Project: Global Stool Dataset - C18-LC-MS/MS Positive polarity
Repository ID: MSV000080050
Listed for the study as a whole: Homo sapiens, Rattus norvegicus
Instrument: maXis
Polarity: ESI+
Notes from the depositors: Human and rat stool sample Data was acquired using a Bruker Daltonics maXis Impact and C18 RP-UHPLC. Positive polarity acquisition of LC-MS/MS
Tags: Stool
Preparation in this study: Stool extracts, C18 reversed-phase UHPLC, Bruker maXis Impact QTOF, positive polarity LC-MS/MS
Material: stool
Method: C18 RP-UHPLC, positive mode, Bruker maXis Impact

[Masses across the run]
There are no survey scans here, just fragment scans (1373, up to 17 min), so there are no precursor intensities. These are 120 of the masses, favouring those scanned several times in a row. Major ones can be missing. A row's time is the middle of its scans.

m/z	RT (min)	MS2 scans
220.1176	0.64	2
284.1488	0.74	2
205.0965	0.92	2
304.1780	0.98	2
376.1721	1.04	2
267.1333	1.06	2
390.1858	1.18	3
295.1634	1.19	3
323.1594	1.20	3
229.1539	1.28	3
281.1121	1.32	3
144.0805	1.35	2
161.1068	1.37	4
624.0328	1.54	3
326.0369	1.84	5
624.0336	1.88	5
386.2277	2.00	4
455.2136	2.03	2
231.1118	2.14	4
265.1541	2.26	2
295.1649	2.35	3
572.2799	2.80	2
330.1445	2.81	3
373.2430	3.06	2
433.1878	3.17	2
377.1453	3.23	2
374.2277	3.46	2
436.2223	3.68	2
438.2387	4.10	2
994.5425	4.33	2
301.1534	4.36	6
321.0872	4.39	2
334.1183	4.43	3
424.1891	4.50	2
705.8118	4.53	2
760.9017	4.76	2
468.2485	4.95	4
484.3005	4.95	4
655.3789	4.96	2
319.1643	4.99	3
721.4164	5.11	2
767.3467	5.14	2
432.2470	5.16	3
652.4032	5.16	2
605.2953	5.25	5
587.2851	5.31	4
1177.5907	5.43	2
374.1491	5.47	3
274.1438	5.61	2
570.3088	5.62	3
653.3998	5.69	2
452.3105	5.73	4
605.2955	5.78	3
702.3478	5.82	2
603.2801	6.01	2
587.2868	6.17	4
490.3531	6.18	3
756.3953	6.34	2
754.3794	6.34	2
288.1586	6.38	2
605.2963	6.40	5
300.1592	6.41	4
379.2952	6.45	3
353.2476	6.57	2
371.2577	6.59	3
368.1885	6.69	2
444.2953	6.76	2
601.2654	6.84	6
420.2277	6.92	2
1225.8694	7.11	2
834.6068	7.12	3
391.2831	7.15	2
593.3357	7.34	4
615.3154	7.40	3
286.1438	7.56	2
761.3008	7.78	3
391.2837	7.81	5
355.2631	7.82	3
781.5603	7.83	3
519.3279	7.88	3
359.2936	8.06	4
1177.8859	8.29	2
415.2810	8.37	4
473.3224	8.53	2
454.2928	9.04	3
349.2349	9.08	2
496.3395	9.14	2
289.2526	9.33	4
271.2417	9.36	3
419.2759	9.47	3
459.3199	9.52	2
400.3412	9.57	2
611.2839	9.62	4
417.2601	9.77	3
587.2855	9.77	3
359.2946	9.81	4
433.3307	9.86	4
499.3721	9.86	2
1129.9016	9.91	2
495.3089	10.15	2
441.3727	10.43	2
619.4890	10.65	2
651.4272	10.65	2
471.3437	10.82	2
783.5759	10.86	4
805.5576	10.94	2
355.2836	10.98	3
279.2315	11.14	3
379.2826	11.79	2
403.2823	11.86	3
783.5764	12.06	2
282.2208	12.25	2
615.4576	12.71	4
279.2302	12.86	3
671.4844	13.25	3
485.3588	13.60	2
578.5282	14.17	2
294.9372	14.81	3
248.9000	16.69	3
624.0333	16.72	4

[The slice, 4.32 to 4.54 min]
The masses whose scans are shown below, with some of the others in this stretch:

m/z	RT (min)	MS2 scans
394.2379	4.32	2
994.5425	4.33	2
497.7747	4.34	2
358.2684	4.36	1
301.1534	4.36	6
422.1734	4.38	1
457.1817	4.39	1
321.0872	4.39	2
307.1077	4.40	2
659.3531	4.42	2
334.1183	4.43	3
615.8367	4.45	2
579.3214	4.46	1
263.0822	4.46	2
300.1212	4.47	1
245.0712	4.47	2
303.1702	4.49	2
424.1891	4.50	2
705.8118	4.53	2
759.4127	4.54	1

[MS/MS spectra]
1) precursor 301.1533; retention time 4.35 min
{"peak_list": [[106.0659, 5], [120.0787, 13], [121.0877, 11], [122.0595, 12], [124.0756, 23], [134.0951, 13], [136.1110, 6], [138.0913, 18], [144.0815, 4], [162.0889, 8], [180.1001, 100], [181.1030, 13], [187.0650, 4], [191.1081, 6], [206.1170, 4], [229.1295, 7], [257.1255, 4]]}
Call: Best ion formula, uncertain: C15H22N2NaO3+. A better scan would help confirm this.

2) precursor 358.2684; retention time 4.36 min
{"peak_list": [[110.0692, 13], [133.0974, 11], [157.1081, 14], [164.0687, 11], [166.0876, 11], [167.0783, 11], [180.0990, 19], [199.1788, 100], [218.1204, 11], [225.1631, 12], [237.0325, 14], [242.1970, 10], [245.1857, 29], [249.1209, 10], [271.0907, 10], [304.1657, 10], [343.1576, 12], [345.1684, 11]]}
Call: Ion C18H36N3O4+, likely [M+H]+ of C18H35N3O4; structure open. A better scan would help confirm this.
Peaks: 245.1857 = C12H25N2O3+; 225.1631 = C17H21+; 199.1788 = C11H23N2O+; 133.0974 = C5H13N2O2+
Ranked candidates for C18H35N3O4 [M+H]+: 0.14 Leu-leu-leu, CC(C)CC(N)C(=O)NC(CC(C)C)C(=O)NC(CC(C)C)C(=O)O; 0.03 Ile-Ile-Ile, CCC(C)C(N)C(=O)NC(C(=O)NC(C(=O)O)C(C)CC)C(C)CC; 0.83 other

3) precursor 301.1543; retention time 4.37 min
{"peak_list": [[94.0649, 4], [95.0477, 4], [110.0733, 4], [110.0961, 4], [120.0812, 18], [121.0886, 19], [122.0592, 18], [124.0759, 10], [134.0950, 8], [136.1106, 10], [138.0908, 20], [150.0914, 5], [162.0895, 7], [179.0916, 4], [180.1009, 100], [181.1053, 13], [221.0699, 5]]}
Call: Composition C17H21N2O3+; not identified further.
Peaks: 221.0699 = C14H9N2O+; 180.1009 = C10H14NO2+; 150.0914 = C9H12NO+; 138.0908 = C8H12NO+; 134.0950 = C9H12N+; 124.0759 = C7H10NO+; 122.0592 = C7H8NO+; 121.0886 = C8H11N+•; 120.0812 = C8H10N+; 110.0961 = C7H12N+; 94.0649 = C6H8N+

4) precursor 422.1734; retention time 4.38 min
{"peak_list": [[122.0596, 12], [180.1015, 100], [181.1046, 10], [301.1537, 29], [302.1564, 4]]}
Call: Best ion formula, uncertain: C20H28N3O5S+.
Peaks: 301.1537 = C17H21N2O3+; 180.1015 = C10H14NO2+; 122.0596 = C7H8NO+

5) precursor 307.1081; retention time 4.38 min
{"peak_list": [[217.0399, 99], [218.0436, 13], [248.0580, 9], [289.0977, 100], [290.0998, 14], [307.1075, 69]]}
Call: Ion C15H16FN2O4+, likely [M+H]+ of C15H15FN2O4; structure open. Class: Quinolines and derivatives.
Peaks: 307.1075 = precursor; 289.0977 = C15H14FN2O3+; 217.0399 = C11H6FN2O2+

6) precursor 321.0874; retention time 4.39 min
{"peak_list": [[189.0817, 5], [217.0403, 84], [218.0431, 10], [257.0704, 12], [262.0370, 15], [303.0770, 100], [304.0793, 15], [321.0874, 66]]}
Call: Likely metal adduct ion.

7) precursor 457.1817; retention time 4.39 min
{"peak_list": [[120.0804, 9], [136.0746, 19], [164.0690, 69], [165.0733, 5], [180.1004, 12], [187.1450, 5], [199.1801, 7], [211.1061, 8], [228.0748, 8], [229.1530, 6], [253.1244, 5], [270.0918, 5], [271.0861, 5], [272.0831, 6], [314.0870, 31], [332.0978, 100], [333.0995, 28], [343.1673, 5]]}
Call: Fragments with one fitting formula: 120.0804 C8H10N+.

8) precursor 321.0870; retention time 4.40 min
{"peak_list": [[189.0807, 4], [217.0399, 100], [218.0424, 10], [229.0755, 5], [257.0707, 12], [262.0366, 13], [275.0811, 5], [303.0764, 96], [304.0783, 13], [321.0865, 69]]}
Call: Likely metal adduct ion.

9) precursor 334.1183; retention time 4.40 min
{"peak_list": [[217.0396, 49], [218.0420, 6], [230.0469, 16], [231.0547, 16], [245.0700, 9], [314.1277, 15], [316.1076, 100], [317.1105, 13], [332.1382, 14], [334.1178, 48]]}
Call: Ion C16H17FN3O4+, likely [M+H]+ of C16H16FN3O4; structure open.
Peaks: 334.1178 = precursor; 316.1076 = C16H15FN3O3+
Ranked candidates for C16H16FN3O4 [M+H]+: 0.17 O=CNCCNc1cc2c(cc1F)c(=O)c(C(=O)O)cn2C1CC1 (in silico); 0.08 CC1COc2c(N3CC(N)C3)c(F)cc3c(=O)c(C(=O)O)cn1c23; 0.75 other

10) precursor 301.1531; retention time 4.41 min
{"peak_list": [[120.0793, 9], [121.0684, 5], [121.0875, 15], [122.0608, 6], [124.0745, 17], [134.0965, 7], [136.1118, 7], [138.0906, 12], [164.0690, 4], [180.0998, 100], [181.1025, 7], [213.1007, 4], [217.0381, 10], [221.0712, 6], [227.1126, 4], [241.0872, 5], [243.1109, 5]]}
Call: Best ion formula, uncertain: C15H22N2NaO3+. A better scan would help confirm this.
Peaks: 213.1007 = C13H13N2O+; 180.0998 = C8H15NNaO2+; 138.0906 = C8H12NO+; 136.1118 = C9H14N+; 134.0965 = C9H12N+; 124.0745 = C7H10NO+; 121.0875 = C8H11N+•
Ranked candidates for C15H22N2O3 [M+Na]+: 0.10 N-(6-aminohexyl)-3-(3,4-dihydroxyphenyl)prop-2-enamide, NCCCCCCNC(=O)C=Cc1ccc(O)c(O)c1; 0.90 other

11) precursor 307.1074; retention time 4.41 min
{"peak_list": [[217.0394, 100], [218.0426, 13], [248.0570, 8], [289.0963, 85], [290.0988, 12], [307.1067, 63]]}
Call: Ion C15H16FN2O4+, likely [M+H]+ of C15H15FN2O4; structure open. Class: Quinolines and derivatives.
Peaks: 307.1067 = precursor; 289.0963 = C15H14FN2O3+; 217.0394 = C11H6FN2O2+

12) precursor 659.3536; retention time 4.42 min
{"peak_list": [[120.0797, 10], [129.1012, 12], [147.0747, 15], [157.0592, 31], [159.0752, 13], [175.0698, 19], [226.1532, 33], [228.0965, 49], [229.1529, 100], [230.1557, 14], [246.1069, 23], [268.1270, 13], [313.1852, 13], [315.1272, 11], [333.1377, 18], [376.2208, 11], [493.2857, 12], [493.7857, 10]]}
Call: Fragments with one fitting formula: 159.0752 C6H11N2O3+, 120.0797 C8H10N+.

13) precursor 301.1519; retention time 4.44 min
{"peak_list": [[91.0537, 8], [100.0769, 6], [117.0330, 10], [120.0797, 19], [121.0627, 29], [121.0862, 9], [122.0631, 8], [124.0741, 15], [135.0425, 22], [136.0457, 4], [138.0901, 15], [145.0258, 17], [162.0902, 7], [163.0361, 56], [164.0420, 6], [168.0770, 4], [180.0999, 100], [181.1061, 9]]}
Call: Ion C15H22N2NaO3+, likely [M+Na]+ of C15H22N2O3; structure open.
Peaks: 180.0999 = C8H15NNaO2+; 168.0770 = C10H11NNa+; 163.0361 = C7H8NaO3+; 162.0902 = C10H12NO+; 145.0258 = C7H6NaO2+; 138.0901 = C8H12NO+; 121.0862 = C5H13O3+; 121.0627 = C6H10NaO+; 120.0797 = C8H10N+; 117.0330 = C8H5O+; 91.0537 = C7H7+
Ranked candidates for C15H22N2O3 [M+Na]+: 0.14 N-(6-aminohexyl)-3-(3,4-dihydroxyphenyl)prop-2-enamide, NCCCCCCNC(=O)C=Cc1ccc(O)c(O)c1; 0.86 other

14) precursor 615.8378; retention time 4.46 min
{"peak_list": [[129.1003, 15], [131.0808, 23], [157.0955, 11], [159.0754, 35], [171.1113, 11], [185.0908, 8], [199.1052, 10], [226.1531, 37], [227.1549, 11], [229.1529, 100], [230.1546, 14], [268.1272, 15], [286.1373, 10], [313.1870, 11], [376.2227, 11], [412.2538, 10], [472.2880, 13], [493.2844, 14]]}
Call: Fragments with one fitting formula: 159.0754 C6H11N2O3+, 131.0808 C5H11N2O2+.

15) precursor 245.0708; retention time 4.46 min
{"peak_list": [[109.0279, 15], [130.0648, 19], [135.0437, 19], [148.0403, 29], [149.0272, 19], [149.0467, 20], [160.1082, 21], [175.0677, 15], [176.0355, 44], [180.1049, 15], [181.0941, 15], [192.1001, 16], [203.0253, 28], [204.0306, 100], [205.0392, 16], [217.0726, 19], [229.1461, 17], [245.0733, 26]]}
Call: Best ion formula, uncertain: C13H10FN2O2+. Another ion of the same compound would help confirm this. Some main peaks are unassigned, so the spectrum may be mixed.

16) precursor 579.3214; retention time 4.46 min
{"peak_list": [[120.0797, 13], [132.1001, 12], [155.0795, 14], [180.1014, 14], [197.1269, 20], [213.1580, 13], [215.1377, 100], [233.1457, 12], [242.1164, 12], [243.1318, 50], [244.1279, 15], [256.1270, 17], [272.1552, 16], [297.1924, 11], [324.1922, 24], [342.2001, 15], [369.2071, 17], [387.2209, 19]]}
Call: Fragments with one fitting formula: 120.0797 C8H10N+.

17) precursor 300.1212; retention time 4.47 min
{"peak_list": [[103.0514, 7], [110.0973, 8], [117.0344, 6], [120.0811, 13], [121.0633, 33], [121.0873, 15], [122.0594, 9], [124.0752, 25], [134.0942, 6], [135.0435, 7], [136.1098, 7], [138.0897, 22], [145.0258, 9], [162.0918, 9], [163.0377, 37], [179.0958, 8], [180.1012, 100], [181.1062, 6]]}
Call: Likely n-trans-caffeoyltyramine, O=C(C=Cc1ccc(O)c(O)c1)NCCc1ccc(O)cc1 or a close isomer (C17H17NO4, [M+H]+). A better scan would help confirm this.
Peaks: 180.1012 = C10H14NO2+; 163.0377 = C9H7O3+; 135.0435 = C8H7O2+; 124.0752 = C7H10NO+; 122.0594 = C7H8NO+; 121.0873 = C8H11N+•; 120.0811 = C8H10N+
Ranked candidates for C17H17NO4 [M+H]+: 0.42 n-trans-caffeoyltyramine, O=C(C=Cc1ccc(O)c(O)c1)NCCc1ccc(O)cc1; 0.58 other

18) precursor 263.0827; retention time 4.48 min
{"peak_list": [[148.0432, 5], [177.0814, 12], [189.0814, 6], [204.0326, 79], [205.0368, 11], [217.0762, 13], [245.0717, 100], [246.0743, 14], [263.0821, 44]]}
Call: Ion C13H12FN2O3+, likely [M+H]+ of C13H11FN2O3; structure open. Class: Quinolines and derivatives.
Peaks: 263.0821 = precursor; 245.0717 = C13H10FN2O2+; 217.0762 = C12H10FN2O+; 204.0326 = C10H5FN2O2+•; 189.0814 = C11H10FN2+; 177.0814 = C10H10FN2+
Ranked candidates for C13H11FN2O3 [M+H]+: 0.38 Nc1cc2c(cc1F)c(=O)c(C(=O)O)cn2C1CC1; 0.62 other

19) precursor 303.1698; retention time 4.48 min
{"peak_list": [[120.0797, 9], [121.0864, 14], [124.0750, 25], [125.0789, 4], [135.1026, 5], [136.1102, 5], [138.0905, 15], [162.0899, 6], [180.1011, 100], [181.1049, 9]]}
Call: Best ion formula, uncertain: C17H23N2O3+.
Peaks: 180.1011 = C10H14NO2+; 162.0899 = C10H12NO+; 138.0905 = C8H12NO+; 124.0750 = C7H10NO+; 121.0864 = C5H13O3+; 120.0797 = C8H10N+

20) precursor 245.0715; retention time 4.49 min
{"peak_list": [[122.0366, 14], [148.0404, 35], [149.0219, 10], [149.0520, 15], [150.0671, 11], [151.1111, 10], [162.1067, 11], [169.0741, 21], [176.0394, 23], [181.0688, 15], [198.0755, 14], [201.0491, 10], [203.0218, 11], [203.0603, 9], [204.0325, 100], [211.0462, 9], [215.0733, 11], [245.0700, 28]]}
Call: Elutes with scan 18, and the two masses fit one molecule, C13H11FN2O3, as [M+H]+ there and [M+H-H2O]+ here. So this ion is probably C13H10FN2O2+.

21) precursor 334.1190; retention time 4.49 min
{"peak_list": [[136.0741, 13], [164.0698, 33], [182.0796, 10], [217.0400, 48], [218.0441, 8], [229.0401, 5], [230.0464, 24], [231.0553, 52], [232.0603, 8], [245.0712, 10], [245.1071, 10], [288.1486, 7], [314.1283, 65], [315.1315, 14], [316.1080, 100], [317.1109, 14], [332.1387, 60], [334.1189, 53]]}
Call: Ion C16H17FN3O4+, likely [M+H]+ of C16H16FN3O4; structure open.
Peaks: 334.1189 = precursor; 316.1080 = C16H15FN3O3+; 245.1071 = C14H14FN2O+; 229.0401 = C12H6FN2O2+; 182.0796 = C9H12NO3+; 164.0698 = C9H10NO2+
Ranked candidates for C16H16FN3O4 [M+H]+: 0.17 O=CNCCNc1cc2c(cc1F)c(=O)c(C(=O)O)cn2C1CC1 (in silico); 0.08 CC1COc2c(N3CC(N)C3)c(F)cc3c(=O)c(C(=O)O)cn1c23; 0.75 other

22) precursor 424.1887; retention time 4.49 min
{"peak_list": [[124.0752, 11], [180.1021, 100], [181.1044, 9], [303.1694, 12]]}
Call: Candidate ion formulas, none certain: C20H30N3O5S+ 0.13.

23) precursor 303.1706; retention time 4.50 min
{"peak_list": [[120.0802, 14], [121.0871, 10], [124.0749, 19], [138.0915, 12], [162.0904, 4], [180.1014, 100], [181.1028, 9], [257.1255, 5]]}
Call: Best ion formula, uncertain: C17H23N2O3+.
Peaks: 180.1014 = C10H14NO2+; 162.0904 = C10H12NO+; 138.0915 = C8H12NO+; 124.0749 = C7H10NO+; 120.0802 = C8H10N+

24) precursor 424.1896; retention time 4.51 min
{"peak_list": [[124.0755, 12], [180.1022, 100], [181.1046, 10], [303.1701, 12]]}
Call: Fragments with one fitting formula: 124.0755 C7H10NO+. Candidate ion formulas, none certain: C20H30N3O5S+ 0.28.

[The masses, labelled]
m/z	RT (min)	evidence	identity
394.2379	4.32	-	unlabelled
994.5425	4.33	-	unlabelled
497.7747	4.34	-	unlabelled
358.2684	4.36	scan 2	probably C18H35N3O4 [M+H]+
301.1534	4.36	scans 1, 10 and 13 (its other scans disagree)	probably C15H22N2O3 [M+Na]+
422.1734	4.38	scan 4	tentatively C20H28N3O5S+
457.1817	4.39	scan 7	unlabelled
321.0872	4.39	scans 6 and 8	probably a metal adduct ion
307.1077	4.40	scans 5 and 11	probably C15H15FN2O4 [M+H]+
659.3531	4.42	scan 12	unlabelled
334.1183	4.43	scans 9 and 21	probably C16H16FN3O4 [M+H]+
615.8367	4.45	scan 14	unlabelled
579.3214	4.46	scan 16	unlabelled
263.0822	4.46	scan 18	probably C13H11FN2O3 [M+H]+
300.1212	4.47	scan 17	likely n-trans-caffeoyltyramine or an isomer, C17H17NO4 [M+H]+
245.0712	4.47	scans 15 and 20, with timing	probably [M+H-H2O]+ of the molecule that gives 263.0822 (C13H11FN2O3)
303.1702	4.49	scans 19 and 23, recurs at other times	tentatively C17H23N2O3+ (perhaps background, or a peak's tail)
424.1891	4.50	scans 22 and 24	unlabelled
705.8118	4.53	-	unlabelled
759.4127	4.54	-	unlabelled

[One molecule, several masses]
- At 4.46 min, 2 masses probably come from one molecule, C13H11FN2O3: 263.0822 [M+H]+ and 245.0712 [M+H-H2O]+.